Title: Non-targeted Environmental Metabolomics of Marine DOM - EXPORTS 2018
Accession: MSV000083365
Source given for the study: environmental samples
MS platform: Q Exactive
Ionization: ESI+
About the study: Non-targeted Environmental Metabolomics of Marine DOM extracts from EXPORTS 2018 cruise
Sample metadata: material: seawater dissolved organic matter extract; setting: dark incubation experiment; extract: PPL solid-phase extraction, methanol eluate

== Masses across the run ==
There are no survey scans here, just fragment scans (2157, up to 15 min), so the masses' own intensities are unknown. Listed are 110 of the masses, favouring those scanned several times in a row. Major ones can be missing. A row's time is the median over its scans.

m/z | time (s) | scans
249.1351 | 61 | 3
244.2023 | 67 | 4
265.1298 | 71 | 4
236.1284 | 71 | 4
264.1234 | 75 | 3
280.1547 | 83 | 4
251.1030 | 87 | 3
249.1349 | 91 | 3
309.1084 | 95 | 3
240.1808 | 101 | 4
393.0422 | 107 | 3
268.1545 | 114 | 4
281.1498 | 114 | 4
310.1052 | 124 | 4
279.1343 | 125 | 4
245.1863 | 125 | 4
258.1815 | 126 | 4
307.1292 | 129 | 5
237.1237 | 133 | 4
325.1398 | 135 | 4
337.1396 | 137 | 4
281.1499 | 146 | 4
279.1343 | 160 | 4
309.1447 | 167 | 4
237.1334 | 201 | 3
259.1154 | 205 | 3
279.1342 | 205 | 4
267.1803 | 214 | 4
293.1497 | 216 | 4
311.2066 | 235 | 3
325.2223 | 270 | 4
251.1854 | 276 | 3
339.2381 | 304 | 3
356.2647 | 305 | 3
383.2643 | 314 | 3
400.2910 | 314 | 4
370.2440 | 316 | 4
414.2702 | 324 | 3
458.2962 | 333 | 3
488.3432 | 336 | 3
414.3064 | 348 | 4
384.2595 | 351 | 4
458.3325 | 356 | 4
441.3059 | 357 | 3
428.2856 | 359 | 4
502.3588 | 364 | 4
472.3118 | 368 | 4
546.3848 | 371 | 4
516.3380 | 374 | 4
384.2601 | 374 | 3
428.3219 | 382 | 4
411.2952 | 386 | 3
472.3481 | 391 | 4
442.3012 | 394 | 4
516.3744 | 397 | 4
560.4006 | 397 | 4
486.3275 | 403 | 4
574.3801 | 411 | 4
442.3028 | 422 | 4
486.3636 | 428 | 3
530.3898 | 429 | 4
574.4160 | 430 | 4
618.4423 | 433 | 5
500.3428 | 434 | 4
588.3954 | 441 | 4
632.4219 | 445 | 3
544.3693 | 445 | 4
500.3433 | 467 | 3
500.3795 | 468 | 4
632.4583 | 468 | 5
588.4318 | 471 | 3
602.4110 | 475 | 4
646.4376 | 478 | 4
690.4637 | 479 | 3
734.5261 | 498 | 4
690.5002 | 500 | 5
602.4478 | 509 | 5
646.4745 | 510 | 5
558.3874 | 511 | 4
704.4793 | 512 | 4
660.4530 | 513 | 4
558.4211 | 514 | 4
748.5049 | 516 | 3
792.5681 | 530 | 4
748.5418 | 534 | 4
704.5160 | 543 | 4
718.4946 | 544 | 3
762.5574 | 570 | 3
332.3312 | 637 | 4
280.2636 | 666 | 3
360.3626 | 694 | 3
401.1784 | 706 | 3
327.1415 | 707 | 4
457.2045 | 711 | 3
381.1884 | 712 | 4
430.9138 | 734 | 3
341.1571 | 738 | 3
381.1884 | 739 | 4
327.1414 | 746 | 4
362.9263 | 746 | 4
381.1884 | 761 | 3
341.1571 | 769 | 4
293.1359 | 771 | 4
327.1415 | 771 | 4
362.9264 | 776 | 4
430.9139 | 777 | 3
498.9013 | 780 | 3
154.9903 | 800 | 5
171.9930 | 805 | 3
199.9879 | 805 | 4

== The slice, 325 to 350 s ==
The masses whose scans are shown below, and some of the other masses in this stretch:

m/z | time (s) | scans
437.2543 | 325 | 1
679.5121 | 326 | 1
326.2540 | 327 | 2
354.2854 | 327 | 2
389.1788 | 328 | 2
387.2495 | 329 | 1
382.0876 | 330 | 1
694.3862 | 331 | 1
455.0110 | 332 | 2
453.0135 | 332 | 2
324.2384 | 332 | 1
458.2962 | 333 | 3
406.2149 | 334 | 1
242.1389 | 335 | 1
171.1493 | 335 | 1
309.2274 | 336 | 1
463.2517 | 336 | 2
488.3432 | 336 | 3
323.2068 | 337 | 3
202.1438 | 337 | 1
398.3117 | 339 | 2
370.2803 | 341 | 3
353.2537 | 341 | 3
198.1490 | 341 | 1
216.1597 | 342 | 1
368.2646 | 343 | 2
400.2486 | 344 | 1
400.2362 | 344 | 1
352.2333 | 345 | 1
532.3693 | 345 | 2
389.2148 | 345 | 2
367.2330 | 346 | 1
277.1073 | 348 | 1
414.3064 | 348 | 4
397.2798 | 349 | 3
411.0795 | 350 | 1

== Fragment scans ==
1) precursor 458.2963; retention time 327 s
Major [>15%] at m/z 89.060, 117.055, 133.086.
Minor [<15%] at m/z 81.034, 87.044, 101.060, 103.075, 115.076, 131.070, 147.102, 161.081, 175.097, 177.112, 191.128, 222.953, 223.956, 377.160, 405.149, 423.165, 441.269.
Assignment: C20H44NO10+; most likely C20H40O10 as [M+NH4]+. No structure assigned. Confidence 0.98. Class: Carboxylic acids and derivatives.
Chance of each structure for C20H40O10 [M+NH4]+:
  COC(=O)COCCOCCOCCOCCOCCOCCOCCOC(C)C (0.14)
  CCOC(=O)CCOCCOCCOCCOCCOCCOCCOCCOC (0.04)
  CCOCCOCCOCCOCCOCCOCCOCCOCCC(=O)OC (0.03)
  not listed (0.79)
Assigned peaks:
  89.060 C4H9O2+
  101.060 C5H9O2+
  103.075 C5H11O2+
  117.055 C5H9O3+
  131.070 C6H11O3+
  133.086 C6H13O3+
  147.102 C7H15O3+
  161.081 C7H13O4+
  191.128 C9H19O4+

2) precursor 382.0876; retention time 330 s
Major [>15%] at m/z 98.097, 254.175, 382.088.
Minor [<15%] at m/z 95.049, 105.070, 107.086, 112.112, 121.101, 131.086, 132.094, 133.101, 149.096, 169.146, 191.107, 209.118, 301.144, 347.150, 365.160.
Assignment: Fragments with one fitting formula: 131.086 C10H11+, 98.097 C6H12N+. Formula: undetermined. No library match.

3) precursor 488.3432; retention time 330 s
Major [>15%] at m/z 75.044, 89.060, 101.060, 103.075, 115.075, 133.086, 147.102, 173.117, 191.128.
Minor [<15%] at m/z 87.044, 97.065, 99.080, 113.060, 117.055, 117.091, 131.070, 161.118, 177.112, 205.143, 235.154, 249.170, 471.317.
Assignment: C22H50NO10+; most likely C22H46O10 as [M+NH4]+. No structure assigned. Confidence 0.97. Class: Organooxygen compounds.
Assigned peaks:
  75.044 C3H7O2+
  87.044 C4H7O2+
  89.060 C4H9O2+
  97.065 C6H9O+
  99.080 C6H11O+
  101.060 C5H9O2+
  103.075 C5H11O2+
  113.060 C6H9O2+
  115.075 C6H11O2+
  117.055 C5H9O3+
  117.091 C6H13O2+
  131.070 C6H11O3+
  133.086 C6H13O3+
  147.102 C7H15O3+
  161.118 C8H17O3+
  173.117 C9H17O3+
  177.112 C8H17O4+
  191.128 C9H19O4+
  205.143 C10H21O4+
  235.154 C11H23O5+
  249.170 C12H25O5+
  471.317 C22H47O10+

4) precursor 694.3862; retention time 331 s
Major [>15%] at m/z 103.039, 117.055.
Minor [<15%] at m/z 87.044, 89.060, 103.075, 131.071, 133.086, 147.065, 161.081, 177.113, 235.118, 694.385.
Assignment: Tentatively COC(=O)COCCOCCOCCOCCOCCOCCOCCOCCOCCOCCOCCOCCOCC(=O)O (C29H56O17, [M+NH4]+). Confidence 0.62. Class: Carboxylic acids and derivatives.
Chance of each structure for C29H56O17 [M+NH4]+:
  COC(=O)COCCOCCOCCOCCOCCOCCOCCOCCOCCOCCOCCOCCOCC(=O)O (0.62)
  not listed (0.38)
Assigned peaks:
  87.044 C4H7O2+
  89.060 C4H9O2+
  103.039 C4H7O3+
  117.055 C5H9O3+
  133.086 C6H13O3+
  147.065 C6H11O4+
  161.081 C7H13O4+
  694.385 C29H60NO17+ (precursor)

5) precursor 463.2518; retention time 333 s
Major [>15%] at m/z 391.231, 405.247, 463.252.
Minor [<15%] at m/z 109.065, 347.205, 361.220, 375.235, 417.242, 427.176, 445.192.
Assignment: Elutes with scan 1, and the two masses fit one molecule, C20H40O10, as [M+NH4]+ there and [M+Na]+ here. So this ion is probably C20H40NaO10+.
Chance of each structure for C20H40O10 [M+Na]+:
  CCCCOCCOCCOCCOCCOCCOCCOCCOCC(=O)O (0.24)
  CCCOCCOCCOCCOCCOCCOCCOCCOCCC(=O)O (0.04)
  not listed (0.72)
Assigned peaks:
  361.220 C16H34NaO7+
  375.235 C17H36NaO7+
  391.231 C17H36NaO8+
  405.247 C18H38NaO8+
  463.252 C20H40NaO10+ (precursor)

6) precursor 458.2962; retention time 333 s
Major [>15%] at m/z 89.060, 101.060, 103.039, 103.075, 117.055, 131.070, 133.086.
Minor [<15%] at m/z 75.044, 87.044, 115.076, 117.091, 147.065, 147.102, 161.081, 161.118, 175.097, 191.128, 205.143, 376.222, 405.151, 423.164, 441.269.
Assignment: C20H44NO10+; most likely C20H40O10 as [M+NH4]+. No structure assigned. Confidence 0.99. Class: Carboxylic acids and derivatives.
Chance of each structure for C20H40O10 [M+NH4]+:
  COC(=O)COCCOCCOCCOCCOCCOCCOCCOC(C)C (0.14)
  CCOC(=O)CCOCCOCCOCCOCCOCCOCCOCCOC (0.04)
  CCOCCOCCOCCOCCOCCOCCOCCOCCC(=O)OC (0.03)
  not listed (0.79)
Assigned peaks:
  75.044 C3H7O2+
  87.044 C4H7O2+
  89.060 C4H9O2+
  101.060 C5H9O2+
  103.039 C4H7O3+
  103.075 C5H11O2+
  115.076 C6H11O2+
  117.055 C5H9O3+
  117.091 C6H13O2+
  131.070 C6H11O3+
  133.086 C6H13O3+
  147.065 C6H11O4+
  147.102 C7H15O3+
  161.081 C7H13O4+
  161.118 C8H17O3+
  175.097 C8H15O4+
  191.128 C9H19O4+
  441.269 C20H41O10+

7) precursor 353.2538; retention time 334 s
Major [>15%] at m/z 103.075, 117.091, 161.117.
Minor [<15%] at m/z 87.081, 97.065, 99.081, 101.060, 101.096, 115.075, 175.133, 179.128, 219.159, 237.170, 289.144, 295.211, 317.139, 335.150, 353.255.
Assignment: C17H37O7+; most likely C17H36O7 as [M+H]+. No structure assigned. Confidence 0.98. Class: Organooxygen compounds.
Chance of each structure for C17H36O7 [M+H]+:
  CC(O)COC(C)COC(C)COC(C)COC(C)COCCO (in silico) (0.06)
  CC(CO)OCC(C)OCC(C)OCC(C)OCC(C)OCCO (in silico) (0.06)
  not listed (0.88)
Assigned peaks:
  99.081 C6H11O+
  101.060 C5H9O2+
  101.096 C6H13O+
  103.075 C5H11O2+
  115.075 C6H11O2+
  117.091 C6H13O2+
  161.117 C8H17O3+
  175.133 C9H19O3+
  179.128 C8H19O4+
  219.159 C11H23O4+
  237.170 C11H25O5+
  353.255 C17H37O7+ (precursor)

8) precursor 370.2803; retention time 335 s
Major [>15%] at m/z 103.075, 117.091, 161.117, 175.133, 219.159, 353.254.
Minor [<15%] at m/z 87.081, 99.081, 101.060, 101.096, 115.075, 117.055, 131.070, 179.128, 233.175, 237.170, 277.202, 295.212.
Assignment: Appears at about the same time as scan 7, and together they fit one molecule, C17H36O7, as [M+H]+ there and [M+NH4]+ here. That would make the ion C17H40NO7+.
Chance of each structure for C17H36O7 [M+NH4]+:
  CC(O)COC(C)COC(C)COC(C)COC(C)COCCO (in silico) (0.07)
  OCCCOCCCOCCCOCCCOCCOCCCO (in silico) (0.03)
  not listed (0.90)
Assigned peaks:
  99.081 C6H11O+
  101.060 C5H9O2+
  101.096 C6H13O+
  103.075 C5H11O2+
  115.075 C6H11O2+
  117.091 C6H13O2+
  161.117 C8H17O3+
  175.133 C9H19O3+
  179.128 C8H19O4+
  237.170 C11H25O5+
  295.212 C14H31O6+
  353.254 C17H37O7+

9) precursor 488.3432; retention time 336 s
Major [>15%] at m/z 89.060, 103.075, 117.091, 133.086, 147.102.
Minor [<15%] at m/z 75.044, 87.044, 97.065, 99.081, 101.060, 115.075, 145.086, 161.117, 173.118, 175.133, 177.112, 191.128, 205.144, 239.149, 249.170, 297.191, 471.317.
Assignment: C22H50NO10+; most likely C22H46O10 as [M+NH4]+. No structure assigned. Confidence 0.97. Class: Organooxygen compounds.
Assigned peaks:
  75.044 C3H7O2+
  87.044 C4H7O2+
  89.060 C4H9O2+
  97.065 C6H9O+
  99.081 C6H11O+
  101.060 C5H9O2+
  103.075 C5H11O2+
  115.075 C6H11O2+
  117.091 C6H13O2+
  133.086 C6H13O3+
  147.102 C7H15O3+
  161.117 C8H17O3+
  173.118 C9H17O3+
  175.133 C9H19O3+
  177.112 C8H17O4+
  191.128 C9H19O4+
  205.144 C10H21O4+
  239.149 C10H23O6+
  249.170 C12H25O5+
  297.191 C13H29O7+
  471.317 C22H47O10+

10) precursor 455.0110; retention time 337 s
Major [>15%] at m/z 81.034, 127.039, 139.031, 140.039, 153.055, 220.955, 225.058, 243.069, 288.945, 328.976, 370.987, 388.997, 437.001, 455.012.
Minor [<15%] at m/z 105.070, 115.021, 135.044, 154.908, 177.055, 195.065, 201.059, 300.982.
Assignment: Neutral losses: H2O to 437.001. Fragments with one fitting formula: 153.055 C8H9O3+, 127.039 C6H7O3+, 105.070 C8H9+, 81.034 C5H5O+. Formula: undetermined. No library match.

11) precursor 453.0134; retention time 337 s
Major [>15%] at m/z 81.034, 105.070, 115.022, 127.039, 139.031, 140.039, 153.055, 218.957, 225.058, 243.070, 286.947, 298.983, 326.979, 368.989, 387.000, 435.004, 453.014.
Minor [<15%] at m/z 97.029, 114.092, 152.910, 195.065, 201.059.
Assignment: Neutral losses: H2O to 435.004. Fragments with one fitting formula: 153.055 C8H9O3+, 127.039 C6H7O3+, 114.092 C6H12NO+, 105.070 C8H9+, 97.029 C5H5O2+, 81.034 C5H5O+. Formula: undetermined. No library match.

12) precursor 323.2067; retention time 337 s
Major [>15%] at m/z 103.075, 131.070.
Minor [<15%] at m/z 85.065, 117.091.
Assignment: C15H31O7+; most likely C15H30O7 as [M+H]+. No structure assigned. Confidence 0.80.
Assigned peaks:
  103.075 C5H11O2+
  117.091 C6H13O2+
  131.070 C6H11O3+

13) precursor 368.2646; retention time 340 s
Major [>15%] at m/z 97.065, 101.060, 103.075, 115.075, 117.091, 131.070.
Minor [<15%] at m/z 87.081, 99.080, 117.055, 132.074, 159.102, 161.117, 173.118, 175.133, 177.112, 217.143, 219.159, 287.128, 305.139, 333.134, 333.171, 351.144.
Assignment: C17H38NO7+; most likely C17H34O7 as [M+NH4]+. No structure assigned. Confidence 0.87.
Assigned peaks:
  97.065 C6H9O+
  101.060 C5H9O2+
  103.075 C5H11O2+
  115.075 C6H11O2+
  117.091 C6H13O2+
  131.070 C6H11O3+
  159.102 C8H15O3+
  161.117 C8H17O3+
  175.133 C9H19O3+

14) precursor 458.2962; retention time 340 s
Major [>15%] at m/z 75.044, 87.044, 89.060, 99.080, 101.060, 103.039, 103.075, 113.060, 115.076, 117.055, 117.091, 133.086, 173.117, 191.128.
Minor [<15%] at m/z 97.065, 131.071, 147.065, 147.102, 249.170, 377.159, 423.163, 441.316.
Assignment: C20H44NO10+; most likely C20H40O10 as [M+NH4]+. No structure assigned. Confidence 0.93. Class: Carboxylic acids and derivatives.
Assigned peaks:
  75.044 C3H7O2+
  87.044 C4H7O2+
  89.060 C4H9O2+
  97.065 C6H9O+
  99.080 C6H11O+
  101.060 C5H9O2+
  103.039 C4H7O3+
  103.075 C5H11O2+
  113.060 C6H9O2+
  115.076 C6H11O2+
  117.055 C5H9O3+
  117.091 C6H13O2+
  131.071 C6H11O3+
  133.086 C6H13O3+
  147.065 C6H11O4+
  147.102 C7H15O3+
  173.117 C9H17O3+
  191.128 C9H19O4+
  249.170 C12H25O5+

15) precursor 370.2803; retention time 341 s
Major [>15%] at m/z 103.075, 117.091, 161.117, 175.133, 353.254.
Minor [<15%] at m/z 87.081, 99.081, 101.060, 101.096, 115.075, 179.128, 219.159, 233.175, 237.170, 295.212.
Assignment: Appears at about the same time as scan 7, and together they fit one molecule, C17H36O7, as [M+H]+ there and [M+NH4]+ here. So this ion is probably C17H40NO7+.
Chance of each structure for C17H36O7 [M+NH4]+:
  CC(O)COC(C)COC(C)COC(C)COC(C)COCCO (in silico) (0.07)
  OCCCOCCCOCCCOCCCOCCOCCCO (in silico) (0.03)
  not listed (0.90)
Assigned peaks:
  101.060 C5H9O2+
  103.075 C5H11O2+
  115.075 C6H11O2+
  117.091 C6H13O2+
  161.117 C8H17O3+
  175.133 C9H19O3+
  237.170 C11H25O5+
  353.254 C17H37O7+

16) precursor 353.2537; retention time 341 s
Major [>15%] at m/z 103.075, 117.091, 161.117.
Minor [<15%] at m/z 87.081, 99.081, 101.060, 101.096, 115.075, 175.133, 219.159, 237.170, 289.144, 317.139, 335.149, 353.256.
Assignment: C17H37O7+; most likely C17H36O7 as [M+H]+. No structure assigned. Confidence 0.98. Class: Organooxygen compounds.
Chance of each structure for C17H36O7 [M+H]+:
  CC(O)COC(C)COC(C)COC(C)COC(C)COCCO (in silico) (0.06)
  CC(CO)OCC(C)OCC(C)OCC(C)OCC(C)OCCO (in silico) (0.06)
  not listed (0.88)
Assigned peaks:
  101.060 C5H9O2+
  103.075 C5H11O2+
  115.075 C6H11O2+
  117.091 C6H13O2+
  161.117 C8H17O3+
  175.133 C9H19O3+
  219.159 C11H23O4+
  353.256 C17H37O7+ (precursor)

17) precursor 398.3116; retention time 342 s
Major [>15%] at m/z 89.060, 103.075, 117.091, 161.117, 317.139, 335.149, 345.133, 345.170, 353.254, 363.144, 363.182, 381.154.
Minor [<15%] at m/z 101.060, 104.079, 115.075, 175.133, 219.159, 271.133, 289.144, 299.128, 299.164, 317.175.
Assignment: C19H44NO7+; most likely C19H40O7 as [M+NH4]+. No structure assigned. Confidence 0.74.
Assigned peaks:
  89.060 C4H9O2+
  101.060 C5H9O2+
  103.075 C5H11O2+
  115.075 C6H11O2+
  117.091 C6H13O2+
  161.117 C8H17O3+
  175.133 C9H19O3+
  353.254 C17H37O7+

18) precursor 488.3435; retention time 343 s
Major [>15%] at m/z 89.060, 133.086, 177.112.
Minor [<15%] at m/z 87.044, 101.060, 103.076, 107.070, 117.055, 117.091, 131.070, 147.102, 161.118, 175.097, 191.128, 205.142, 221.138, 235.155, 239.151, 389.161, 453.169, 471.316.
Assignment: C22H50NO10+; most likely C22H46O10 as [M+NH4]+. No structure assigned. Confidence 0.97. Class: Organooxygen compounds.
Assigned peaks:
  87.044 C4H7O2+
  89.060 C4H9O2+
  103.076 C5H11O2+
  133.086 C6H13O3+
  147.102 C7H15O3+
  177.112 C8H17O4+
  191.128 C9H19O4+

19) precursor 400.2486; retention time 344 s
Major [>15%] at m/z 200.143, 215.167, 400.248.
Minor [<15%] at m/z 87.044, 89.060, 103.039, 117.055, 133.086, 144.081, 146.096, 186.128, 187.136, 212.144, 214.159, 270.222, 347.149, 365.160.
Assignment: Ion formula probably C24H34NO4+. Confidence 0.77.
Assigned peaks:
  103.039 C4H7O3+
  117.055 C5H9O3+
  144.081 C10H10N+
  200.143 C14H18N+
  212.144 C15H18N+
  214.159 C15H20N+
  215.167 C15H21N+•
  270.222 C19H28N+
  400.248 C24H34NO4+ (precursor)

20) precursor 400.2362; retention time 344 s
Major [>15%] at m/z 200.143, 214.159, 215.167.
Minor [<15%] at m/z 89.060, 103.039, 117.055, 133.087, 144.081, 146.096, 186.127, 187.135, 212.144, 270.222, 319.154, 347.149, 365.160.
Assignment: Fragments with one fitting formula: 144.081 C10H10N+, 117.055 C5H9O3+, 103.039 C4H7O3+. Tentative formulas, best first: C17H38NO7S+ 0.08. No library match.

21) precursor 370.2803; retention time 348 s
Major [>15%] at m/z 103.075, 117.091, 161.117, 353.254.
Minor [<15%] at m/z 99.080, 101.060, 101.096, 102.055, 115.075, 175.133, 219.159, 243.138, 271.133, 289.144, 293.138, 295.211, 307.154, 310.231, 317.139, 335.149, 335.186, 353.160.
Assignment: This mass peaks at the same time as that of scan 7, and together they fit one molecule, C17H36O7, as [M+H]+ there and [M+NH4]+ here. That would make the ion C17H40NO7+.
Chance of each structure for C17H36O7 [M+NH4]+:
  CC(O)COC(C)COC(C)COC(C)COC(C)COCCO (in silico) (0.07)
  OCCCOCCCOCCCOCCCOCCOCCCO (in silico) (0.03)
  not listed (0.90)
Assigned peaks:
  101.060 C5H9O2+
  103.075 C5H11O2+
  115.075 C6H11O2+
  117.091 C6H13O2+
  161.117 C8H17O3+
  175.133 C9H19O3+
  295.211 C14H31O6+
  353.254 C17H37O7+

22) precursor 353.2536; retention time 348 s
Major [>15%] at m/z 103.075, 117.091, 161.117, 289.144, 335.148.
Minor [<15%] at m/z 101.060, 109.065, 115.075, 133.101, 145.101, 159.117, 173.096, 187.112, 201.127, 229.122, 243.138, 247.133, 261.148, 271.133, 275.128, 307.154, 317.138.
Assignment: C17H37O7+; most likely C17H36O7 as [M+H]+. No structure assigned. Confidence 0.95.
Assigned peaks:
  101.060 C5H9O2+
  103.075 C5H11O2+
  109.065 C7H9O+
  115.075 C6H11O2+
  117.091 C6H13O2+
  133.101 C10H13+
  145.101 C11H13+
  159.117 C12H15+
  161.117 C8H17O3+
  173.096 C12H13O+
  187.112 C13H15O+

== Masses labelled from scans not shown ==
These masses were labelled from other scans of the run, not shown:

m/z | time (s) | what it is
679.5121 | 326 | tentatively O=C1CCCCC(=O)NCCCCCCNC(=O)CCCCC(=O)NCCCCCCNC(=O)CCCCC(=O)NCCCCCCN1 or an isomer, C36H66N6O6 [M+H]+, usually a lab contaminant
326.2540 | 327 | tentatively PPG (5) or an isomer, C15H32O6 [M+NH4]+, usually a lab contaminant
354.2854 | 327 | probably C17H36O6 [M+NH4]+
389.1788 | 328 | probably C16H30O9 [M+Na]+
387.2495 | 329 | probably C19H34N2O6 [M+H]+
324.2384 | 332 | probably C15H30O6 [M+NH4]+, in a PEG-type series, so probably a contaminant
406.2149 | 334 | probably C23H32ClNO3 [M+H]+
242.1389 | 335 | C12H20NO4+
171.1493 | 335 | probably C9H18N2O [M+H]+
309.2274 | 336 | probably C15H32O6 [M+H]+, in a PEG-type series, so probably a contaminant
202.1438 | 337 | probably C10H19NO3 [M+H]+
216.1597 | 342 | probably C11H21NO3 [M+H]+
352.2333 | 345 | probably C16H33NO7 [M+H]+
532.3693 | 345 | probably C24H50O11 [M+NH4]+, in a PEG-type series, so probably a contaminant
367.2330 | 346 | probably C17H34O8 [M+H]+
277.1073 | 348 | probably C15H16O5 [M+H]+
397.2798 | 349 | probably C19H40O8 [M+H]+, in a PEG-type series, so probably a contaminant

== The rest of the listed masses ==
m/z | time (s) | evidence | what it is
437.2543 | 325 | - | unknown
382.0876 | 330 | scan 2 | unknown
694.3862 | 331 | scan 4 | tentatively COC(=O)COCCOCCOCCOCCOCCOCCOCCOCCOCCOCCOCCOCCOCC(=O)O, C29H56O17 [M+NH4]+, usually a lab contaminant
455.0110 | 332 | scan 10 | unknown
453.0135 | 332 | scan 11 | unknown
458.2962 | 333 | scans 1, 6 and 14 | probably C20H40O10 [M+NH4]+
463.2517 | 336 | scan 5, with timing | probably [M+Na]+ of the molecule that gives 458.2962 (C20H40O10)
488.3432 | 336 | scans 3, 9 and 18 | probably C22H46O10 [M+NH4]+, in a PEG-type series, so probably a contaminant
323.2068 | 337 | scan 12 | probably C15H30O7 [M+H]+
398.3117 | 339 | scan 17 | probably C19H40O7 [M+NH4]+
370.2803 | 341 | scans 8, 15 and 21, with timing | probably [M+NH4]+ of the molecule that gives 353.2537 (C17H36O7), in a PEG-type series, so probably a contaminant
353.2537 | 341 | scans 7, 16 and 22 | probably C17H36O7 [M+H]+, in a PEG-type series, so probably a contaminant
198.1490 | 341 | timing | probably [M+H-H2O]+ of the molecule that gives 216.1597 (C11H21NO3)
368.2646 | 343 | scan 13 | probably C17H34O7 [M+NH4]+, in a PEG-type series, so probably a contaminant
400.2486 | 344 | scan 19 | tentatively C24H34NO4+
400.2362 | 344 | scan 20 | unknown
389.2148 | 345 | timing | probably [M+Na]+ of the molecule that gives 367.2330 (C17H34O8)
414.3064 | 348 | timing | probably [M+NH4]+ of the molecule that gives 397.2798 (C19H40O8), in a PEG-type series, so probably a contaminant
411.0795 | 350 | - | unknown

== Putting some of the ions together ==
- At 333 s, 2 masses probably come from one molecule, C20H40O10: 458.2962 [M+NH4]+ and 463.2517 [M+Na]+.
- At 341 s, 2 masses probably come from one molecule, C17H36O7, in a PEG-type series, so probably a contaminant: 353.2537 [M+H]+ and 370.2803 [M+NH4]+.
- At 342 s, 2 masses probably come from one molecule, C11H21NO3: 216.1597 [M+H]+ and 198.1490 [M+H-H2O]+.
- At 346 s, 2 masses probably come from one molecule, C17H34O8: 367.2330 [M+H]+ and 389.2148 [M+Na]+.
- At 349 s, 2 masses probably come from one molecule, C19H40O8, in a PEG-type series, so probably a contaminant: 397.2798 [M+H]+ and 414.3064 [M+NH4]+.